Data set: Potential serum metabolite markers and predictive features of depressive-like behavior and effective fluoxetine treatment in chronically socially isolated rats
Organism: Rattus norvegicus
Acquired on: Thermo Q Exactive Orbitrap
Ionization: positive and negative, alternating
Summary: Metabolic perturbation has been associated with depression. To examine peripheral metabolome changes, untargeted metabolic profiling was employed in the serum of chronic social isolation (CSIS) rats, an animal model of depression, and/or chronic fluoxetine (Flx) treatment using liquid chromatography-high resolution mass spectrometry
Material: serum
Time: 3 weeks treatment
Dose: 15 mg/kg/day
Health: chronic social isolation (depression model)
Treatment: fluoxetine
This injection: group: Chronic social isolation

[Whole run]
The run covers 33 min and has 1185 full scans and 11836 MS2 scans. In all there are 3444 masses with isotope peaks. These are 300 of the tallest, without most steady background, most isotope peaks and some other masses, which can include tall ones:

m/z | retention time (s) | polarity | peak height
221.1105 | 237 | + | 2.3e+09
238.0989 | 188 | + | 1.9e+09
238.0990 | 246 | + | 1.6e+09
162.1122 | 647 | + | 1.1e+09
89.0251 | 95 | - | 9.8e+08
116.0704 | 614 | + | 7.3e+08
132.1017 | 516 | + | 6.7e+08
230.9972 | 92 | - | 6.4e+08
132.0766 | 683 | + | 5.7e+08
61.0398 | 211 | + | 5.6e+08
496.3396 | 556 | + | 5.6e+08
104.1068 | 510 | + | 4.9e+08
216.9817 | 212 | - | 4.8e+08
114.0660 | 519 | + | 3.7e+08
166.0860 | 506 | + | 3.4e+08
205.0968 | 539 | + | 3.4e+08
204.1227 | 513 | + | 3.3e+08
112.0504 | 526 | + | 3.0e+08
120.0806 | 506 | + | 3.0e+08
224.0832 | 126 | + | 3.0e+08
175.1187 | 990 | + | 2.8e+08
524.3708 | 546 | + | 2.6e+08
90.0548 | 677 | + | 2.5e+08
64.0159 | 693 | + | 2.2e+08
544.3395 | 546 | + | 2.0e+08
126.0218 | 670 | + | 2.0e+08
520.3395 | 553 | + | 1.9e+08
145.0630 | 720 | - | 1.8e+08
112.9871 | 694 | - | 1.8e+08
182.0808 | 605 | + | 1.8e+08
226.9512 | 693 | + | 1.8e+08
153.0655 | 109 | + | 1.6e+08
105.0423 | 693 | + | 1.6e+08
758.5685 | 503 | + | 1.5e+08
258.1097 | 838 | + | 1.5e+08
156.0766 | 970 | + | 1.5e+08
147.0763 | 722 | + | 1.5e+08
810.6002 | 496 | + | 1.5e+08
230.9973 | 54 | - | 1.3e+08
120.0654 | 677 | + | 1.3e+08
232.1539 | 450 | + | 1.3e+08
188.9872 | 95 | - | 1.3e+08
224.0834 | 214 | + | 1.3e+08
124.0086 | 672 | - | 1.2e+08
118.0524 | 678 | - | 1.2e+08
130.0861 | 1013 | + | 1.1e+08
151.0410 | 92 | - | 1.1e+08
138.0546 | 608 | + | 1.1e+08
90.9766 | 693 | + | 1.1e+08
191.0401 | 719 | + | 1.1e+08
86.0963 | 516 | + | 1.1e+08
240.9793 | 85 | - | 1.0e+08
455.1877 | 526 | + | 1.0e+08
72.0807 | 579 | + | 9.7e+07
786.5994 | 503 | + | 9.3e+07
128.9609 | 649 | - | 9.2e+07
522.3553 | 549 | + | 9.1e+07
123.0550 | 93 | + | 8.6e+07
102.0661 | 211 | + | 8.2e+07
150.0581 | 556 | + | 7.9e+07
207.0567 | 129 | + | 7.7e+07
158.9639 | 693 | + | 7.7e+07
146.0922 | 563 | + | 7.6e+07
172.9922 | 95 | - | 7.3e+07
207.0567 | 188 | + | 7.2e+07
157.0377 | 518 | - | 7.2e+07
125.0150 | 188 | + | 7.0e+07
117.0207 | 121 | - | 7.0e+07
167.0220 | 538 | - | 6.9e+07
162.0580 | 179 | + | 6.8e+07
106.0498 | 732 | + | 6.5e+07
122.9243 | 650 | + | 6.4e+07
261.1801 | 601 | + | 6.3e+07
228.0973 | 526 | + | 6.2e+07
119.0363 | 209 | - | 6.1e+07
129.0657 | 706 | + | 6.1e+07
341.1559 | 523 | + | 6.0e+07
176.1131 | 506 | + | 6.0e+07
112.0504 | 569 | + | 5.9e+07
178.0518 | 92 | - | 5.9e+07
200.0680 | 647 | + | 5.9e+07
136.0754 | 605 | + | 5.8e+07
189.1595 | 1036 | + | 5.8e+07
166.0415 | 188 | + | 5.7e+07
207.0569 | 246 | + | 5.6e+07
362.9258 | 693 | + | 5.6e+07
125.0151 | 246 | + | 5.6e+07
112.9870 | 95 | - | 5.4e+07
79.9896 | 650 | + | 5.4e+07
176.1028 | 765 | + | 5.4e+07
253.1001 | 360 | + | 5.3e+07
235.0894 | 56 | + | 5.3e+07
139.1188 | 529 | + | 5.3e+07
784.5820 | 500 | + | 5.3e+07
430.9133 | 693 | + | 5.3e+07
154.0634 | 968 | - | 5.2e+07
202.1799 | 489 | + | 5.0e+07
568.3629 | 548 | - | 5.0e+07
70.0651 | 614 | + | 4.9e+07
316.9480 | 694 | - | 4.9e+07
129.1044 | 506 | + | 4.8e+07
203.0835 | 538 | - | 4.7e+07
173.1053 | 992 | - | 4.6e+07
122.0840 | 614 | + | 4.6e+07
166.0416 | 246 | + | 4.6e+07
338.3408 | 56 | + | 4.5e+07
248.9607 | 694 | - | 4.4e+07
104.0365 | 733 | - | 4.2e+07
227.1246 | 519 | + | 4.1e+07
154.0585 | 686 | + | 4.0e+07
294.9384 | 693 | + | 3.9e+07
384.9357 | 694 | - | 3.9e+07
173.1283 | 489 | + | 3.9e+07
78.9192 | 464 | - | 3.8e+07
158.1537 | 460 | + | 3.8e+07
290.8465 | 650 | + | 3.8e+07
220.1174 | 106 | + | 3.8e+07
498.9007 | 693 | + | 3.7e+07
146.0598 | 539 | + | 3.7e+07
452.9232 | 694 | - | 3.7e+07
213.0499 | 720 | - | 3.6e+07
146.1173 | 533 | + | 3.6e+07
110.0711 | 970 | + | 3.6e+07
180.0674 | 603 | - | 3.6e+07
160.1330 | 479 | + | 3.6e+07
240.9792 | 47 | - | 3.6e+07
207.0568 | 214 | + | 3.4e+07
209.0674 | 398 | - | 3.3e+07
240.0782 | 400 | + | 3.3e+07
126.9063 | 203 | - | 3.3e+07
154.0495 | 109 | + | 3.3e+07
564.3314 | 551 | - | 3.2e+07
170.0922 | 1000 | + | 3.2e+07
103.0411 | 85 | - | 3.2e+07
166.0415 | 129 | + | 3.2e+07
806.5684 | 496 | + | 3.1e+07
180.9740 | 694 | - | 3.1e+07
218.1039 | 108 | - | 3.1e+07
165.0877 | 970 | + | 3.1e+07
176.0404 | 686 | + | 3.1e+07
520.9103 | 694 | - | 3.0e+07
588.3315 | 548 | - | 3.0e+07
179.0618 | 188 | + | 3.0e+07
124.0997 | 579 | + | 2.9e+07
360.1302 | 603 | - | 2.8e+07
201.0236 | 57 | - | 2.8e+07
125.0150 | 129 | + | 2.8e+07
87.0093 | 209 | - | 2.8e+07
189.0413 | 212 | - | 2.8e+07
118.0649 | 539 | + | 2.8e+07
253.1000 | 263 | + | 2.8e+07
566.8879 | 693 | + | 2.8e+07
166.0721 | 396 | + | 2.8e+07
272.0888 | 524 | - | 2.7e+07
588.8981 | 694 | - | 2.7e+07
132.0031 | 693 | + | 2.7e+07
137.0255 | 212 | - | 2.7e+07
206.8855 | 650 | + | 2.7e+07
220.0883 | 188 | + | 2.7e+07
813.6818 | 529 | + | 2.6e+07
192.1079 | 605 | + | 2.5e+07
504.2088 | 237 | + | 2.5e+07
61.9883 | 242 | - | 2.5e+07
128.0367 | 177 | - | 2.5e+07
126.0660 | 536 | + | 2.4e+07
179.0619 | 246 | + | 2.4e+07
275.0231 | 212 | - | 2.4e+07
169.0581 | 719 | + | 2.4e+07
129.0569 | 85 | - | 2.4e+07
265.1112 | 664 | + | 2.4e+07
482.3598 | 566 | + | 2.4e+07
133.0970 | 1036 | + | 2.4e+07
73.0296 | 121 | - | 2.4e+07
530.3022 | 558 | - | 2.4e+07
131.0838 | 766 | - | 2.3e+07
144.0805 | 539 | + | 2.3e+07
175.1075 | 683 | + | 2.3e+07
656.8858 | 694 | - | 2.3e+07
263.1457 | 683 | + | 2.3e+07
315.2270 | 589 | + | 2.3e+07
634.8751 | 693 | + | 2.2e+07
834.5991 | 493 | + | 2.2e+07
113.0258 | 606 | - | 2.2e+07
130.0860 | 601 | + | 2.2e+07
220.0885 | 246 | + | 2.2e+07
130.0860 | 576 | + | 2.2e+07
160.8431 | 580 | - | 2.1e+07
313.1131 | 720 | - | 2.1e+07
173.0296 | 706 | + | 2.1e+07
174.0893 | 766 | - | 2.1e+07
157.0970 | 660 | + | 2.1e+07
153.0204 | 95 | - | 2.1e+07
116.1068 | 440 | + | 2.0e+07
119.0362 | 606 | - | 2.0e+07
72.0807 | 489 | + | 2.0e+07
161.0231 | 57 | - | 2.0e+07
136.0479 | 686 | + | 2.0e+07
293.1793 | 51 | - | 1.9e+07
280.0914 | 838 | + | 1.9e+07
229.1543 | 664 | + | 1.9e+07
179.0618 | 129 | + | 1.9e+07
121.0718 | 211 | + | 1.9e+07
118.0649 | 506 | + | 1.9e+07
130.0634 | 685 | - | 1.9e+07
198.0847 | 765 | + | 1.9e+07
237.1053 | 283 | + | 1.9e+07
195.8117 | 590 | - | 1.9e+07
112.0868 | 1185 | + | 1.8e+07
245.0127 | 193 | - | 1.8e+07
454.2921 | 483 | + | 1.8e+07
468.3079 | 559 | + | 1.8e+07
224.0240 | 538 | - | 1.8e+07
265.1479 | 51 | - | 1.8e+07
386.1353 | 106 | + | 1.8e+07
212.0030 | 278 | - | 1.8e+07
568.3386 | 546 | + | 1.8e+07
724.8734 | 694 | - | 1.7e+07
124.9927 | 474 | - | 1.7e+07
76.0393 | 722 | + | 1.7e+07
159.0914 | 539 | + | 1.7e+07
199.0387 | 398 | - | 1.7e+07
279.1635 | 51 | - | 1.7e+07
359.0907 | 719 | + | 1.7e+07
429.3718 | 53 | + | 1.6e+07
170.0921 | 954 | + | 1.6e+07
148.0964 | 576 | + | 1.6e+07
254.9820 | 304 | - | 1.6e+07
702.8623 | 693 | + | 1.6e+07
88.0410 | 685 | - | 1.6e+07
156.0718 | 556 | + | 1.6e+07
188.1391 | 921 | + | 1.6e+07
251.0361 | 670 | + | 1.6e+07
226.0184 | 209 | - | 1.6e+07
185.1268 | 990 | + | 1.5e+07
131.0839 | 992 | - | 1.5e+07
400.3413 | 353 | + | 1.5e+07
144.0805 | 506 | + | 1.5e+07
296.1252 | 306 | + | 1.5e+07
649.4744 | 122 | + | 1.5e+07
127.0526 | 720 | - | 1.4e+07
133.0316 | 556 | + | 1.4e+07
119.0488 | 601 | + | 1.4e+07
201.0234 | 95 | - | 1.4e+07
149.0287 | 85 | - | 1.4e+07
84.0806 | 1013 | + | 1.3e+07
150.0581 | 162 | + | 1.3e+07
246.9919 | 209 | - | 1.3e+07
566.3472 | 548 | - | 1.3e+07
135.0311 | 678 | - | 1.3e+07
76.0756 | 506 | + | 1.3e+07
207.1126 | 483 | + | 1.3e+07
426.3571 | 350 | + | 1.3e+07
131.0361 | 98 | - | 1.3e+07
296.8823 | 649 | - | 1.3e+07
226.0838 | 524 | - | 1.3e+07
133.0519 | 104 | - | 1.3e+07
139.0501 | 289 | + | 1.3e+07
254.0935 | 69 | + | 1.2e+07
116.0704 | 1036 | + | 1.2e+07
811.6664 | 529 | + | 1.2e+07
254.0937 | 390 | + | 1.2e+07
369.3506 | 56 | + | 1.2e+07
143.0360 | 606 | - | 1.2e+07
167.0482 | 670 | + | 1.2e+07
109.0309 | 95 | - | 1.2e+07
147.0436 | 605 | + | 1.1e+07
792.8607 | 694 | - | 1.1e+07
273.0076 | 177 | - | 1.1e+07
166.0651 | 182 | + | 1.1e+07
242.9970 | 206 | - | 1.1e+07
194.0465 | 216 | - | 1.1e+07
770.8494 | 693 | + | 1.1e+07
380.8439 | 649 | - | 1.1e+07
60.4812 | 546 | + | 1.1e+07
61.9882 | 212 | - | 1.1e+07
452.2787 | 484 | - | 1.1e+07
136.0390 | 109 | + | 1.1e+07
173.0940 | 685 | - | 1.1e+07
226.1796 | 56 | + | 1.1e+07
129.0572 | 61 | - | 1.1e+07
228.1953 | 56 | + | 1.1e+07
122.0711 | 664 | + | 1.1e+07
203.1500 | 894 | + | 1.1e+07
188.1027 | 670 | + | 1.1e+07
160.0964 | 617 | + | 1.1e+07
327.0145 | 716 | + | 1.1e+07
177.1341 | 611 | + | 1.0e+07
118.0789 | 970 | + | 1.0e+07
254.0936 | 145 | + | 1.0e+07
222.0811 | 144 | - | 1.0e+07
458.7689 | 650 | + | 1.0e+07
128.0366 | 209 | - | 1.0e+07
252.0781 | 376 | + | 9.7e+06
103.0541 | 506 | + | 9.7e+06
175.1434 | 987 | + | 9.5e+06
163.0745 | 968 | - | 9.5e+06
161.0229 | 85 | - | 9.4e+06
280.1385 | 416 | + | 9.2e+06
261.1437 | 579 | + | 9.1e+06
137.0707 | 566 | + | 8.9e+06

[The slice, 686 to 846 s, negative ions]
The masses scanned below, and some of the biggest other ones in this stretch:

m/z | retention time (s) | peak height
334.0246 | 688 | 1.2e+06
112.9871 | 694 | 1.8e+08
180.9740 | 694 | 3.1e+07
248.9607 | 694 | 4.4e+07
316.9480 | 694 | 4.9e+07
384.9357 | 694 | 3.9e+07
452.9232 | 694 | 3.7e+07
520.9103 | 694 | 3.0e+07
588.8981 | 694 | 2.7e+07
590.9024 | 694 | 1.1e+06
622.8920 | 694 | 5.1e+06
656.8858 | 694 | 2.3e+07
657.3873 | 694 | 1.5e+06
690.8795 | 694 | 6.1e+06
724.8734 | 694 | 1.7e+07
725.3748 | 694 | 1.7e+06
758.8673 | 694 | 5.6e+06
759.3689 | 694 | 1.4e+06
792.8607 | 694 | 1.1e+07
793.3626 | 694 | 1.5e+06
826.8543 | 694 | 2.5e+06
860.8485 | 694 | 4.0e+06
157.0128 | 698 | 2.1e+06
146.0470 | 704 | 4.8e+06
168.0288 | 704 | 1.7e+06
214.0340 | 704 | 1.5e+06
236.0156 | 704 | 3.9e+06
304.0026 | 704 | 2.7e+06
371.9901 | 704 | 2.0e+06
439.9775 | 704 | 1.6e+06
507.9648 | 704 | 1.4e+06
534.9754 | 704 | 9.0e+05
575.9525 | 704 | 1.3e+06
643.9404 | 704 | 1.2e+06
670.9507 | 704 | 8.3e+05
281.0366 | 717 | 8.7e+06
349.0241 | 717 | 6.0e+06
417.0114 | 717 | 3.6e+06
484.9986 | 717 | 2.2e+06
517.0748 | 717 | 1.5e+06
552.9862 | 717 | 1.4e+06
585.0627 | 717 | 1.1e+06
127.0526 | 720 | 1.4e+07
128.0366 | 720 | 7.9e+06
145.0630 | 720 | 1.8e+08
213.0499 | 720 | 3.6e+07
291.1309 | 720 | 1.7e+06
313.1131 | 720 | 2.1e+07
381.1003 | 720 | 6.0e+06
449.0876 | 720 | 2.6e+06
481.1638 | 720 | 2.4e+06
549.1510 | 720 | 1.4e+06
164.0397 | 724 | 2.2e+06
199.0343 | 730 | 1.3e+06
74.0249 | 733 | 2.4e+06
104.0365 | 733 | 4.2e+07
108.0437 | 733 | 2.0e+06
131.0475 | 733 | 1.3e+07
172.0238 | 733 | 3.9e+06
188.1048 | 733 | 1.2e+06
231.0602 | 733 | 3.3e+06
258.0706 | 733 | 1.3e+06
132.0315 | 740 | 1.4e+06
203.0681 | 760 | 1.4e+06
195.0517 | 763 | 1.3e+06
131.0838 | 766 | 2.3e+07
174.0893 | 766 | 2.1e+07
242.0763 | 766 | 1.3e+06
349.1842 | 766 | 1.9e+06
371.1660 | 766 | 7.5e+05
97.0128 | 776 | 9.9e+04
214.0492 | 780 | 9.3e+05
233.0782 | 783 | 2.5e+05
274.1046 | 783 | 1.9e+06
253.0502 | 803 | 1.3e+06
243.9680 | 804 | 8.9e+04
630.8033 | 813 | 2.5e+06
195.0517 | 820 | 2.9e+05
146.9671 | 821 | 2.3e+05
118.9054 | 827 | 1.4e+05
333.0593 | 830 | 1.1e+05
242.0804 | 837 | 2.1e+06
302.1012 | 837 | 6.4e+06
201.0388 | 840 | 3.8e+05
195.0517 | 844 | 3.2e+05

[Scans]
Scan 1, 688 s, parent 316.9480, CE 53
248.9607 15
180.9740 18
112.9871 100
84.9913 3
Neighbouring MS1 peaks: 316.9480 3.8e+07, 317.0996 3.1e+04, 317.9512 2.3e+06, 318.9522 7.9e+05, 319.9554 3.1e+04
Reads as salt cluster ion (C5HO6F6Na2-).

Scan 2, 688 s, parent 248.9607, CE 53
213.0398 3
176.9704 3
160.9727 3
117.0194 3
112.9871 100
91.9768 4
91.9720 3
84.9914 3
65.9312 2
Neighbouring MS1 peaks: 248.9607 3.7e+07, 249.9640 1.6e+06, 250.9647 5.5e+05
Likely inorganic or metal-containing ion.

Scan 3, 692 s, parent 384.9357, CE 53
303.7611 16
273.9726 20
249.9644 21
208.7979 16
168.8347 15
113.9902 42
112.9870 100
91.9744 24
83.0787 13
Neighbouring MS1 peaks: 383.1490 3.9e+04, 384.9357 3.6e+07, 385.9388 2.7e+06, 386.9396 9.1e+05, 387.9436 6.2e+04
Likely inorganic or metal-containing ion.

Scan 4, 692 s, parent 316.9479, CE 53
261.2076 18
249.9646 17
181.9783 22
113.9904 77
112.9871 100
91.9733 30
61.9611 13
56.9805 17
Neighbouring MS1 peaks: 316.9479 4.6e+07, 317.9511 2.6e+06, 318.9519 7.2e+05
Likely inorganic or metal-containing ion.

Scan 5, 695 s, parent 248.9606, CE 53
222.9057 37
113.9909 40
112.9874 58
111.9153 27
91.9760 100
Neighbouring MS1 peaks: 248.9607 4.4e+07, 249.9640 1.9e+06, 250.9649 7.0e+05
Likely inorganic or metal-containing ion.

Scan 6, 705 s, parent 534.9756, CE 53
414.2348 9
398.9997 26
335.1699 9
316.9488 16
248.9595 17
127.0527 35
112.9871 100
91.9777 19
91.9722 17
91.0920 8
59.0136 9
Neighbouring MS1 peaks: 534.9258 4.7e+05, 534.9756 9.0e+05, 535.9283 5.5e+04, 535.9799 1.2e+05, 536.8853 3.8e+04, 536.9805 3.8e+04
Likely inorganic or metal-containing ion.

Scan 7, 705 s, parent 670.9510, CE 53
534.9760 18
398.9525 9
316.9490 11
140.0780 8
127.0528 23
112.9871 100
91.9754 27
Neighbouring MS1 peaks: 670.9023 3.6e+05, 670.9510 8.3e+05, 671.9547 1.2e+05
Likely inorganic or metal-containing ion.

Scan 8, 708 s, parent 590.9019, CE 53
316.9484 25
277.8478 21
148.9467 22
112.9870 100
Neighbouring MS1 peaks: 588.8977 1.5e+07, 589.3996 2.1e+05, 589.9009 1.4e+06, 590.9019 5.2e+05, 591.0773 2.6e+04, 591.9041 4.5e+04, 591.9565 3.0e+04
Likely inorganic or metal-containing ion.

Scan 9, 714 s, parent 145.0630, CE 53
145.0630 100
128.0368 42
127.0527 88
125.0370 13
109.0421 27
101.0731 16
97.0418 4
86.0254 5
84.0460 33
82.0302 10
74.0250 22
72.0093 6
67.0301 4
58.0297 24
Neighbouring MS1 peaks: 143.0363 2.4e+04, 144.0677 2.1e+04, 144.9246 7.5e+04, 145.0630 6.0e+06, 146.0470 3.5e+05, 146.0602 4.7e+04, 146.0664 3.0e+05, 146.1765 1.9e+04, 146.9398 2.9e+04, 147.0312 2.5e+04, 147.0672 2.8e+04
Likely formula C5H10N2O3 ([M-H]-, ion C5H9N2O3-).
Chance of each structure for C5H10N2O3 [M-H]-:
  16% Glutamine, NC(=O)CCC(N)C(=O)O
  5% Ala-gly, CC(N)C(=O)NCC(=O)O
  79% something else
Assigned peaks:
  m/z 145.0630 precursor
  m/z 127.0527 C5H7N2O2- (loss of H2O)
  m/z 109.0421 C5H5N2O- (loss of 2 H2O)
  m/z 101.0731 C4H9N2O- (loss of CO2)
  m/z 97.0418 C4H5N2O- (loss of CH4O2)
  m/z 86.0254 C3H4NO2- (loss of C2H5NO)
  m/z 84.0460 C4H6NO- (loss of CH3NO2)
  m/z 82.0302 C4H4NO- (loss of CH5NO2)
  m/z 74.0250 C2H4NO2- (loss of C3H5NO)
  m/z 72.0093 C2H2NO2- (loss of C3H7NO)
  m/z 67.0301 C3H3N2- (loss of C2H6O3)
  m/z 58.0297 C2H4NO- (loss of C3H5NO2)

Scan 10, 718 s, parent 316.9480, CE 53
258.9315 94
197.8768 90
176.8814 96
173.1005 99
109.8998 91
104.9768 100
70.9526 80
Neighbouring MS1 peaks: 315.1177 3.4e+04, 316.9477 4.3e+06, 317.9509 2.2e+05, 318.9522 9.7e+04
Likely inorganic or metal-containing ion.

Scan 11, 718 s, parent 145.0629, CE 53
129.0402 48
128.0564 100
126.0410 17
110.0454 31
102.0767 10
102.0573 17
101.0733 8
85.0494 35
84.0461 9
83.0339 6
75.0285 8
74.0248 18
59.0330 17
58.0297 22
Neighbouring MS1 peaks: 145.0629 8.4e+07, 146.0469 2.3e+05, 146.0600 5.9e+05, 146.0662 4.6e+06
Precursor loses HNCO to 102.0573.

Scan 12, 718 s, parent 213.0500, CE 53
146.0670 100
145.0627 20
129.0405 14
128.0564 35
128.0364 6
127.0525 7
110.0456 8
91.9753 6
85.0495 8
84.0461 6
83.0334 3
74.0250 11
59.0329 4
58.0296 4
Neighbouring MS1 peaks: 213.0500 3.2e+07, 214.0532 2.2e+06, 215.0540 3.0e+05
Appears at about the same time as scan 9, and together they fit one molecule, C5H10N2O3, as [M-H]- there and [M-H+HCOONa]- here. Going by this scan only: Unassigned.

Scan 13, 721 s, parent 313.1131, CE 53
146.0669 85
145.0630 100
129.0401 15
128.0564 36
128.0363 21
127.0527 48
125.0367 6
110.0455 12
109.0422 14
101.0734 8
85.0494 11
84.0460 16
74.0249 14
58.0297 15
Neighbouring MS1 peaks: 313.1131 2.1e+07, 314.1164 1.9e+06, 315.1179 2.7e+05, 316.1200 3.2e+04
Ion formula probably C10H18N4NaO6-. This ion alone may not settle the call.
Assigned peaks:
  m/z 128.0363 C5H6NO3-
  m/z 110.0455 C2H8NO4-
  m/z 101.0734 C4H9N2O-
  m/z 84.0460 C4H6NO-
  m/z 74.0249 C2H4NO2-
  m/z 58.0297 C2H4NO-

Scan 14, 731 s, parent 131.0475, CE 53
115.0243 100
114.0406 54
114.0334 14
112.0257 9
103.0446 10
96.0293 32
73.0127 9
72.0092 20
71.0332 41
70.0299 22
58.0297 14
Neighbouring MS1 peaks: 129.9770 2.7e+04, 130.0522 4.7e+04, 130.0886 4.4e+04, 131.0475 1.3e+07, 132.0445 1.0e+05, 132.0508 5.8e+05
No annotation.

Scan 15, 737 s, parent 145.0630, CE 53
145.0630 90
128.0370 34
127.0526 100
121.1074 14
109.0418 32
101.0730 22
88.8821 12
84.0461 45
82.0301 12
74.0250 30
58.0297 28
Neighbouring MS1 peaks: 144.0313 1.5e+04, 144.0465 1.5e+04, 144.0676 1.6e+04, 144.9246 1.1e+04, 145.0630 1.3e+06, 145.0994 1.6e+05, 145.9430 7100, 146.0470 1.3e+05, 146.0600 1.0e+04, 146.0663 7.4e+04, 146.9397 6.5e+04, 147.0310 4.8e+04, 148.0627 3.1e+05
Likely formula C5H10N2O3 ([M-H]-, ion C5H9N2O3-).
Chance of each structure for C5H10N2O3 [M-H]-:
  15% Glutamine, NC(=O)CCC(N)C(=O)O
  5% Ala-gly, CC(N)C(=O)NCC(=O)O
  80% something else
Assigned peaks:
  m/z 145.0630 precursor
  m/z 127.0526 C5H7N2O2- (loss of H2O)
  m/z 109.0418 C5H5N2O- (loss of 2 H2O)
  m/z 101.0730 C4H9N2O- (loss of CO2)
  m/z 84.0461 C4H6NO- (loss of CH3NO2)
  m/z 82.0301 C4H4NO- (loss of CH5NO2)
  m/z 74.0250 C2H4NO2- (loss of C3H5NO)
  m/z 58.0297 C2H4NO- (loss of C3H5NO2)

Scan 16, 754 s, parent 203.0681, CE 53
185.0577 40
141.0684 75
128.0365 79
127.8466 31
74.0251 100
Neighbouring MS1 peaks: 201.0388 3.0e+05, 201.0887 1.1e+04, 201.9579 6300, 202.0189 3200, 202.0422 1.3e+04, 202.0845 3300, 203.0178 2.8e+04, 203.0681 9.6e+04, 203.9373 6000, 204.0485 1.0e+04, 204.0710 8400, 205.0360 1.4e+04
Likely formula C7H12N2O5 ([M-H]-, ion C7H11N2O5-). Class: Carboxylic acids and derivatives.
Chance of each structure for C7H12N2O5 [M-H]-:
  24% Glutamylglycine, NC(CCC(=O)NCC(=O)O)C(=O)O
  3% NC(CCC(=O)O)C(=O)NCC(=O)O
  73% something else
Assigned peaks:
  m/z 185.0577 C7H9N2O4- (loss of H2O)
  m/z 141.0684 C6H9N2O2- (loss of CH2O3)
  m/z 128.0365 C5H6NO3- (loss of C2H5NO2)
  m/z 74.0251 C2H4NO2-

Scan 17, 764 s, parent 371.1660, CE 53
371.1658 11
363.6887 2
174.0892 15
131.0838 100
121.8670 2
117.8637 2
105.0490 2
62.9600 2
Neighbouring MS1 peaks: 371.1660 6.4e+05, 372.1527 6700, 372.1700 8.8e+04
The ion is C12H24N6NaO6-. This ion alone may not settle the call.
Assigned peaks:
  m/z 371.1658 precursor
  m/z 174.0892 C6H12N3O3-

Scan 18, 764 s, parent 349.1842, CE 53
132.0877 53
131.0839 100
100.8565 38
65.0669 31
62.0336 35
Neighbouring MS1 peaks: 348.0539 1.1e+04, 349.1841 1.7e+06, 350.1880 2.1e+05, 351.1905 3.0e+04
The ion is C12H25N6O6-. This scan alone may not settle the call.

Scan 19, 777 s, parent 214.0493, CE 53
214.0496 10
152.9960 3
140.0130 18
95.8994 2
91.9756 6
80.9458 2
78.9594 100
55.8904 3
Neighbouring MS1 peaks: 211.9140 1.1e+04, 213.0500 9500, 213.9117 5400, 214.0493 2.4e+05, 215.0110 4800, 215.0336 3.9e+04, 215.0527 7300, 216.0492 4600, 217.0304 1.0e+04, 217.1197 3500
The ion is C5H13NO6P-.
Assigned peaks:
  m/z 214.0496 precursor
  m/z 140.0130 C2H7NO4P- (loss of C3H6O2)
  m/z 78.9594 O3P-

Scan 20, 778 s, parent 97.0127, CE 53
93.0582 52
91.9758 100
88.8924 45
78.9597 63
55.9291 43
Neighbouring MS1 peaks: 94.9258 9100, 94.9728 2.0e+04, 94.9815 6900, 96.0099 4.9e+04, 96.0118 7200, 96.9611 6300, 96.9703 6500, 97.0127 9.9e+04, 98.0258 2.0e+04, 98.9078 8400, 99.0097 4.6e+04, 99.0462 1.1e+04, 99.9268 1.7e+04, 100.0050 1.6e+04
Likely inorganic or metal-containing ion.

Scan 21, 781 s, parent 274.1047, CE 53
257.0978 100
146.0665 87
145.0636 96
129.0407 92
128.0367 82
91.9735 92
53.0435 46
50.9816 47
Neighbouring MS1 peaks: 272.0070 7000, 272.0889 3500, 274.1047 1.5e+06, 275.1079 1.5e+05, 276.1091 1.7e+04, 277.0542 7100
Ion formula probably C10H16N3O6-. This scan alone may not settle the call.

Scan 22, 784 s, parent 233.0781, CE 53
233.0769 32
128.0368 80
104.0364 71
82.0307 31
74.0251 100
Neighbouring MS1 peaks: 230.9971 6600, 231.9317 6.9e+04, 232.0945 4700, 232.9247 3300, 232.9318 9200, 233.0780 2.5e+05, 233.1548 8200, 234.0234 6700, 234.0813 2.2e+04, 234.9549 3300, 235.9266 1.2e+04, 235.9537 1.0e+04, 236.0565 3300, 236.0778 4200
The ion is C8H13N2O6-. Class: Carboxylic acids and derivatives.
Assigned peaks:
  m/z 233.0769 precursor
  m/z 104.0364 C3H6NO3-
  m/z 82.0307 C4H4NO-
  m/z 74.0251 C2H4NO2-

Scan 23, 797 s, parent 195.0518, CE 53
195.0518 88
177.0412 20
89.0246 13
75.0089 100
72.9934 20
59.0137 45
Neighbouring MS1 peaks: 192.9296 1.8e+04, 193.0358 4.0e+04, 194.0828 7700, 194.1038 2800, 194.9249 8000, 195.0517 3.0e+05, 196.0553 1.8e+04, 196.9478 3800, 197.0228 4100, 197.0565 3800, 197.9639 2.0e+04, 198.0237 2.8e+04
The ion is C6H11O7-.
Assigned peaks:
  m/z 195.0518 precursor
  m/z 177.0412 C6H9O6- (loss of H2O)
  m/z 89.0246 C3H5O3-
  m/z 75.0089 C2H3O3-
  m/z 72.9934 C2HO3-
  m/z 59.0137 C2H3O2-

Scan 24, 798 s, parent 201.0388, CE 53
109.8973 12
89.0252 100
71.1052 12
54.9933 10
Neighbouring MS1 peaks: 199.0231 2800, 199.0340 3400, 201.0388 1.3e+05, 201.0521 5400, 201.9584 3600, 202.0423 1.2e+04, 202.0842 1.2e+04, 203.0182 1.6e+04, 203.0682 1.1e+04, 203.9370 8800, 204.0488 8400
The ion is C7H6N4NaO2-. This ion alone may not settle the call.

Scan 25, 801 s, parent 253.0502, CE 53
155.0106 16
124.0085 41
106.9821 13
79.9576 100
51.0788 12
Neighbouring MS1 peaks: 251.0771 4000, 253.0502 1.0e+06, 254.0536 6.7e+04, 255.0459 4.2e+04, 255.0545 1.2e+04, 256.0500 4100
Ion formula probably C7H13N2O6S-.
Chance of each structure for C7H14N2O6S [M-H]-:
  37% Glutaurine, NC(CCC(=O)NCCS(=O)(=O)O)C(=O)O
  63% something else
Assigned peaks:
  m/z 155.0106 C5H3N2O4-
  m/z 124.0085 C2H6NO3S-
  m/z 106.9821 C2H3O3S-

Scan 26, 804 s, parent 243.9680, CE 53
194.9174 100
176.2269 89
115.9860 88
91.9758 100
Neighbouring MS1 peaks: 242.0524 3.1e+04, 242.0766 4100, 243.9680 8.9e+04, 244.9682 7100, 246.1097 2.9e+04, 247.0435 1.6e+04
Likely inorganic or metal-containing ion.

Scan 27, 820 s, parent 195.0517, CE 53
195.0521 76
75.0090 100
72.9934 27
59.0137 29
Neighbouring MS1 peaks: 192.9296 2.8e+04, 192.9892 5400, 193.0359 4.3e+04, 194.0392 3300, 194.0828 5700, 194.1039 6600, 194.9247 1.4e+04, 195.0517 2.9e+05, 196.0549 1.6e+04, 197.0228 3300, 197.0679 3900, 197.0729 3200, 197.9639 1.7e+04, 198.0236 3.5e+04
The ion is C6H11O7-.
Assigned peaks:
  m/z 195.0521 precursor
  m/z 75.0090 C2H3O3-
  m/z 72.9934 C2HO3-
  m/z 59.0137 C2H3O2-

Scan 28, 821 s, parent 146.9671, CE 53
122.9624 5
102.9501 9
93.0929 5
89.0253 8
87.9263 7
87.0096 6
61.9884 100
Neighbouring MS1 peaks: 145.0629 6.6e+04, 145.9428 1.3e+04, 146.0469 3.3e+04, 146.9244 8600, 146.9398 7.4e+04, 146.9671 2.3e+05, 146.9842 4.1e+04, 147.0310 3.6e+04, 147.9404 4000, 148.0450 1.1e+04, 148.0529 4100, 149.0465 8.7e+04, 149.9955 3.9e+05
No confident match or formula.

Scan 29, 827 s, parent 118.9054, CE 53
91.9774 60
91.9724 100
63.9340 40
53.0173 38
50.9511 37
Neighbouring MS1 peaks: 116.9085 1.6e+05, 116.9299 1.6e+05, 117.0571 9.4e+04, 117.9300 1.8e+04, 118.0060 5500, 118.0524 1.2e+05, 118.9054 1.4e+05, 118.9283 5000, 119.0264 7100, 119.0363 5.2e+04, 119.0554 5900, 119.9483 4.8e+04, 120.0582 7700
Likely inorganic or metal-containing ion.

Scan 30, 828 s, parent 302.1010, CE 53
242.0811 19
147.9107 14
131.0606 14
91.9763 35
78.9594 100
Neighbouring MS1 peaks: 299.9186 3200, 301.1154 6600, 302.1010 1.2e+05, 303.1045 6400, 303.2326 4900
Ion formula probably C9H21NO8P-. This ion alone may not settle the call.
Assigned peaks:
  m/z 242.0811 C7H17NO6P- (loss of C2H4O2)
  m/z 78.9594 O3P-

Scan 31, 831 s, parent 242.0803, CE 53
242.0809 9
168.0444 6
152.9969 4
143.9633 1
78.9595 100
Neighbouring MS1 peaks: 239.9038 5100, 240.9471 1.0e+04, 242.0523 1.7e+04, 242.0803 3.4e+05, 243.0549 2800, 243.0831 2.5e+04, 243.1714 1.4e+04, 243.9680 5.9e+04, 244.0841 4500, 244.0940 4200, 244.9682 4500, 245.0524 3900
Comes out with scan 30, whose fragments include this mass, so it may be a piece broken off in the ion source. From this scan alone: Likely formula C7H18NO6P ([M-H]-, ion C7H17NO6P-).
Assigned peaks:
  m/z 242.0809 precursor
  m/z 168.0444 C4H11NO4P- (loss of C3H6O2)
  m/z 78.9595 O3P-

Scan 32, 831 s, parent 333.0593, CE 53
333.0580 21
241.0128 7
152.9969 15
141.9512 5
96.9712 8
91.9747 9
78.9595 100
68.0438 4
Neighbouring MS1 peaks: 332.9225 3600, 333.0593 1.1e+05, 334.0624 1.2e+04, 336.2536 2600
Likely formula C9H19O11P ([M-H]-, ion C9H18O11P-).
Chance of each structure for C9H19O11P [M-H]-:
  38% Glycerylphosphoinositol, O=P(O)(OCC(O)CO)OC1C(O)C(O)C(O)C(O)C1O
  5% O=P(O)(OCC(O)CO)OC1OC(CO)C(O)C(O)C1O
  3% O=P(O)(OC(CO)CO)OC1C(O)C(O)C(O)C(O)C1O (in silico)
  54% something else
Assigned peaks:
  m/z 333.0580 precursor
  m/z 241.0128 C6H10O8P- (loss of C3H8O3)
  m/z 152.9969 C3H6O5P-
  m/z 78.9595 O3P-

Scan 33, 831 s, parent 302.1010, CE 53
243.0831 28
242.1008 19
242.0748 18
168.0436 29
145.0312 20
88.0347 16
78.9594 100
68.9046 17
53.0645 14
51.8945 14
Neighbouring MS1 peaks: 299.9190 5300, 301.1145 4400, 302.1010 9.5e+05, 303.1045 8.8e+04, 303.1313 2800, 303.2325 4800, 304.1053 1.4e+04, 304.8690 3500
Ion formula probably C9H21NO8P-. This ion alone may not settle the call.
Assigned peaks:
  m/z 168.0436 C4H11NO4P-
  m/z 78.9594 O3P-

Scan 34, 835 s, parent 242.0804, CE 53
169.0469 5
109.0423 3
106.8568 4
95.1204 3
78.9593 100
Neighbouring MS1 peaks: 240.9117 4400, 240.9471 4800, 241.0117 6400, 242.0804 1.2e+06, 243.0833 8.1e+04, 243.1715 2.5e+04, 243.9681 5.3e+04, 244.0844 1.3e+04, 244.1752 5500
Comes out with scan 30, which has this ion among its fragments, so it may be a piece formed before the scan. Without that clue: Likely formula C7H18NO6P ([M-H]-, ion C7H17NO6P-). Class: Organic phosphoric acids and derivatives. This scan alone may not settle the call.
Assigned peaks:
  m/z 78.9593 O3P-

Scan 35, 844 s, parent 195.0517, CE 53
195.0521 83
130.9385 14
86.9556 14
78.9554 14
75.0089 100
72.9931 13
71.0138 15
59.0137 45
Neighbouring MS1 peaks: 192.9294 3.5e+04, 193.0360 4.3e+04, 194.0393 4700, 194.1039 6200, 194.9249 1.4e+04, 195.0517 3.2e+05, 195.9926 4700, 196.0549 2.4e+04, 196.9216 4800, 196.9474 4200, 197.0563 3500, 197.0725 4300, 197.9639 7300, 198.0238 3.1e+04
The ion is C6H11O7-.
Assigned peaks:
  m/z 195.0521 precursor
  m/z 75.0089 C2H3O3-
  m/z 72.9931 C2HO3-
  m/z 71.0138 C3H3O2-
  m/z 59.0137 C2H3O2-

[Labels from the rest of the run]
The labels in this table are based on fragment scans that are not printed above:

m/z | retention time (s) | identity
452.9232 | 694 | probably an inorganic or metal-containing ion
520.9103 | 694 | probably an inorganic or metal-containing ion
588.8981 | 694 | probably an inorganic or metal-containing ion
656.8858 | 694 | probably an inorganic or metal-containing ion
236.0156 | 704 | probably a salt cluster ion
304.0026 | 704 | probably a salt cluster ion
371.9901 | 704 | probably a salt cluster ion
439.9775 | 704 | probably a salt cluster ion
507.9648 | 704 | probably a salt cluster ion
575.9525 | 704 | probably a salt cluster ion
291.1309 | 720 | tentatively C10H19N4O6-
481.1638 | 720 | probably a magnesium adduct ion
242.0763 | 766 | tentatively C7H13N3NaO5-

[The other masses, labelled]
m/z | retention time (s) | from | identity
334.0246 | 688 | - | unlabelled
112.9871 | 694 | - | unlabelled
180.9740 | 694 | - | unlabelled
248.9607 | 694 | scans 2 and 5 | probably an inorganic or metal-containing ion
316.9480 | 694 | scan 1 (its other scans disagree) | probably a salt cluster ion
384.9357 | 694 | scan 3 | probably an inorganic or metal-containing ion
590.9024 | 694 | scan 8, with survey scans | probably an isotope peak of 588.8981
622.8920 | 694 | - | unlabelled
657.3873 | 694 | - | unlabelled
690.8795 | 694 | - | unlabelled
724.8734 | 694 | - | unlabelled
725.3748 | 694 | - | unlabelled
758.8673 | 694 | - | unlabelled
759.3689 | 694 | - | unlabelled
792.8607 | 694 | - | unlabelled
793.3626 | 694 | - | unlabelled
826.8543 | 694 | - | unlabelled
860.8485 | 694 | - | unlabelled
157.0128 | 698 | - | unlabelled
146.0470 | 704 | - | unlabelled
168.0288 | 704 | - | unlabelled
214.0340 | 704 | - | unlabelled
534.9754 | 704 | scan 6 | probably an inorganic or metal-containing ion
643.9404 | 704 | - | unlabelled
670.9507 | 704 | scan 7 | probably an inorganic or metal-containing ion
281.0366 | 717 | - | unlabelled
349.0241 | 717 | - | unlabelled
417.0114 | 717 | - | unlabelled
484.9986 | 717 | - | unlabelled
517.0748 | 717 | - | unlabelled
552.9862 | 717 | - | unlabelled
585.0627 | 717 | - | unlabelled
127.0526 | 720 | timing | probably an in-source fragment of the molecule that gives 313.1131 (tentatively C10H18N4NaO6-)
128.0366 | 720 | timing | probably an in-source fragment of the molecule that gives 313.1131 (tentatively C10H18N4NaO6-)
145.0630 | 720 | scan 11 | unlabelled
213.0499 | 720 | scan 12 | unlabelled
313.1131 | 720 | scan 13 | tentatively C10H18N4NaO6-
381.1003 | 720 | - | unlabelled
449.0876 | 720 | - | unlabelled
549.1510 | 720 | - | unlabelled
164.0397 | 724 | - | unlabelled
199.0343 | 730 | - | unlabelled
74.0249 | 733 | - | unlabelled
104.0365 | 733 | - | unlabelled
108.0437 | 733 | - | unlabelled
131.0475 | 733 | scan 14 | unlabelled
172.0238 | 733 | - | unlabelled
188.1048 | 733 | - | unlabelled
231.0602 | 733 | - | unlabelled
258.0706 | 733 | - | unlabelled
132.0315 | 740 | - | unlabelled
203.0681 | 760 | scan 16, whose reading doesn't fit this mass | unlabelled
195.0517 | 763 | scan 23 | C6H11O7-
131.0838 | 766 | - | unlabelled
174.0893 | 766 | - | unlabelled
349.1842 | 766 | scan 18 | probably C12H25N6O6-
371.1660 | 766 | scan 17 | probably C12H24N6NaO6-
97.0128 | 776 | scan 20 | probably an inorganic or metal-containing ion
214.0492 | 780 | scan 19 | C5H13NO6P-
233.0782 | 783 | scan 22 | C8H13N2O6-
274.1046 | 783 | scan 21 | tentatively C10H16N3O6-
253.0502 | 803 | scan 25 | tentatively C7H13N2O6S-
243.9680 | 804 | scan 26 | probably an inorganic or metal-containing ion
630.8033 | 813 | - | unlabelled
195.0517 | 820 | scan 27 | C6H11O7-
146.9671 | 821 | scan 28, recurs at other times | unlabelled (perhaps background, or a peak's tail)
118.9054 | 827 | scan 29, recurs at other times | probably an inorganic or metal-containing ion (perhaps background, or a peak's tail)
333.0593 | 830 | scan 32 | probably C9H19O11P [M-H]-
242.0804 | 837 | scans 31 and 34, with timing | C7H17NO6P-, probably an in-source fragment of the molecule that gives 302.1012 (tentatively C9H21NO8P-)
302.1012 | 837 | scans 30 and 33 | tentatively C9H21NO8P-
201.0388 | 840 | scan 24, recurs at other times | probably C7H6N4NaO2- (perhaps background, or a peak's tail)
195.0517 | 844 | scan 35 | C6H11O7-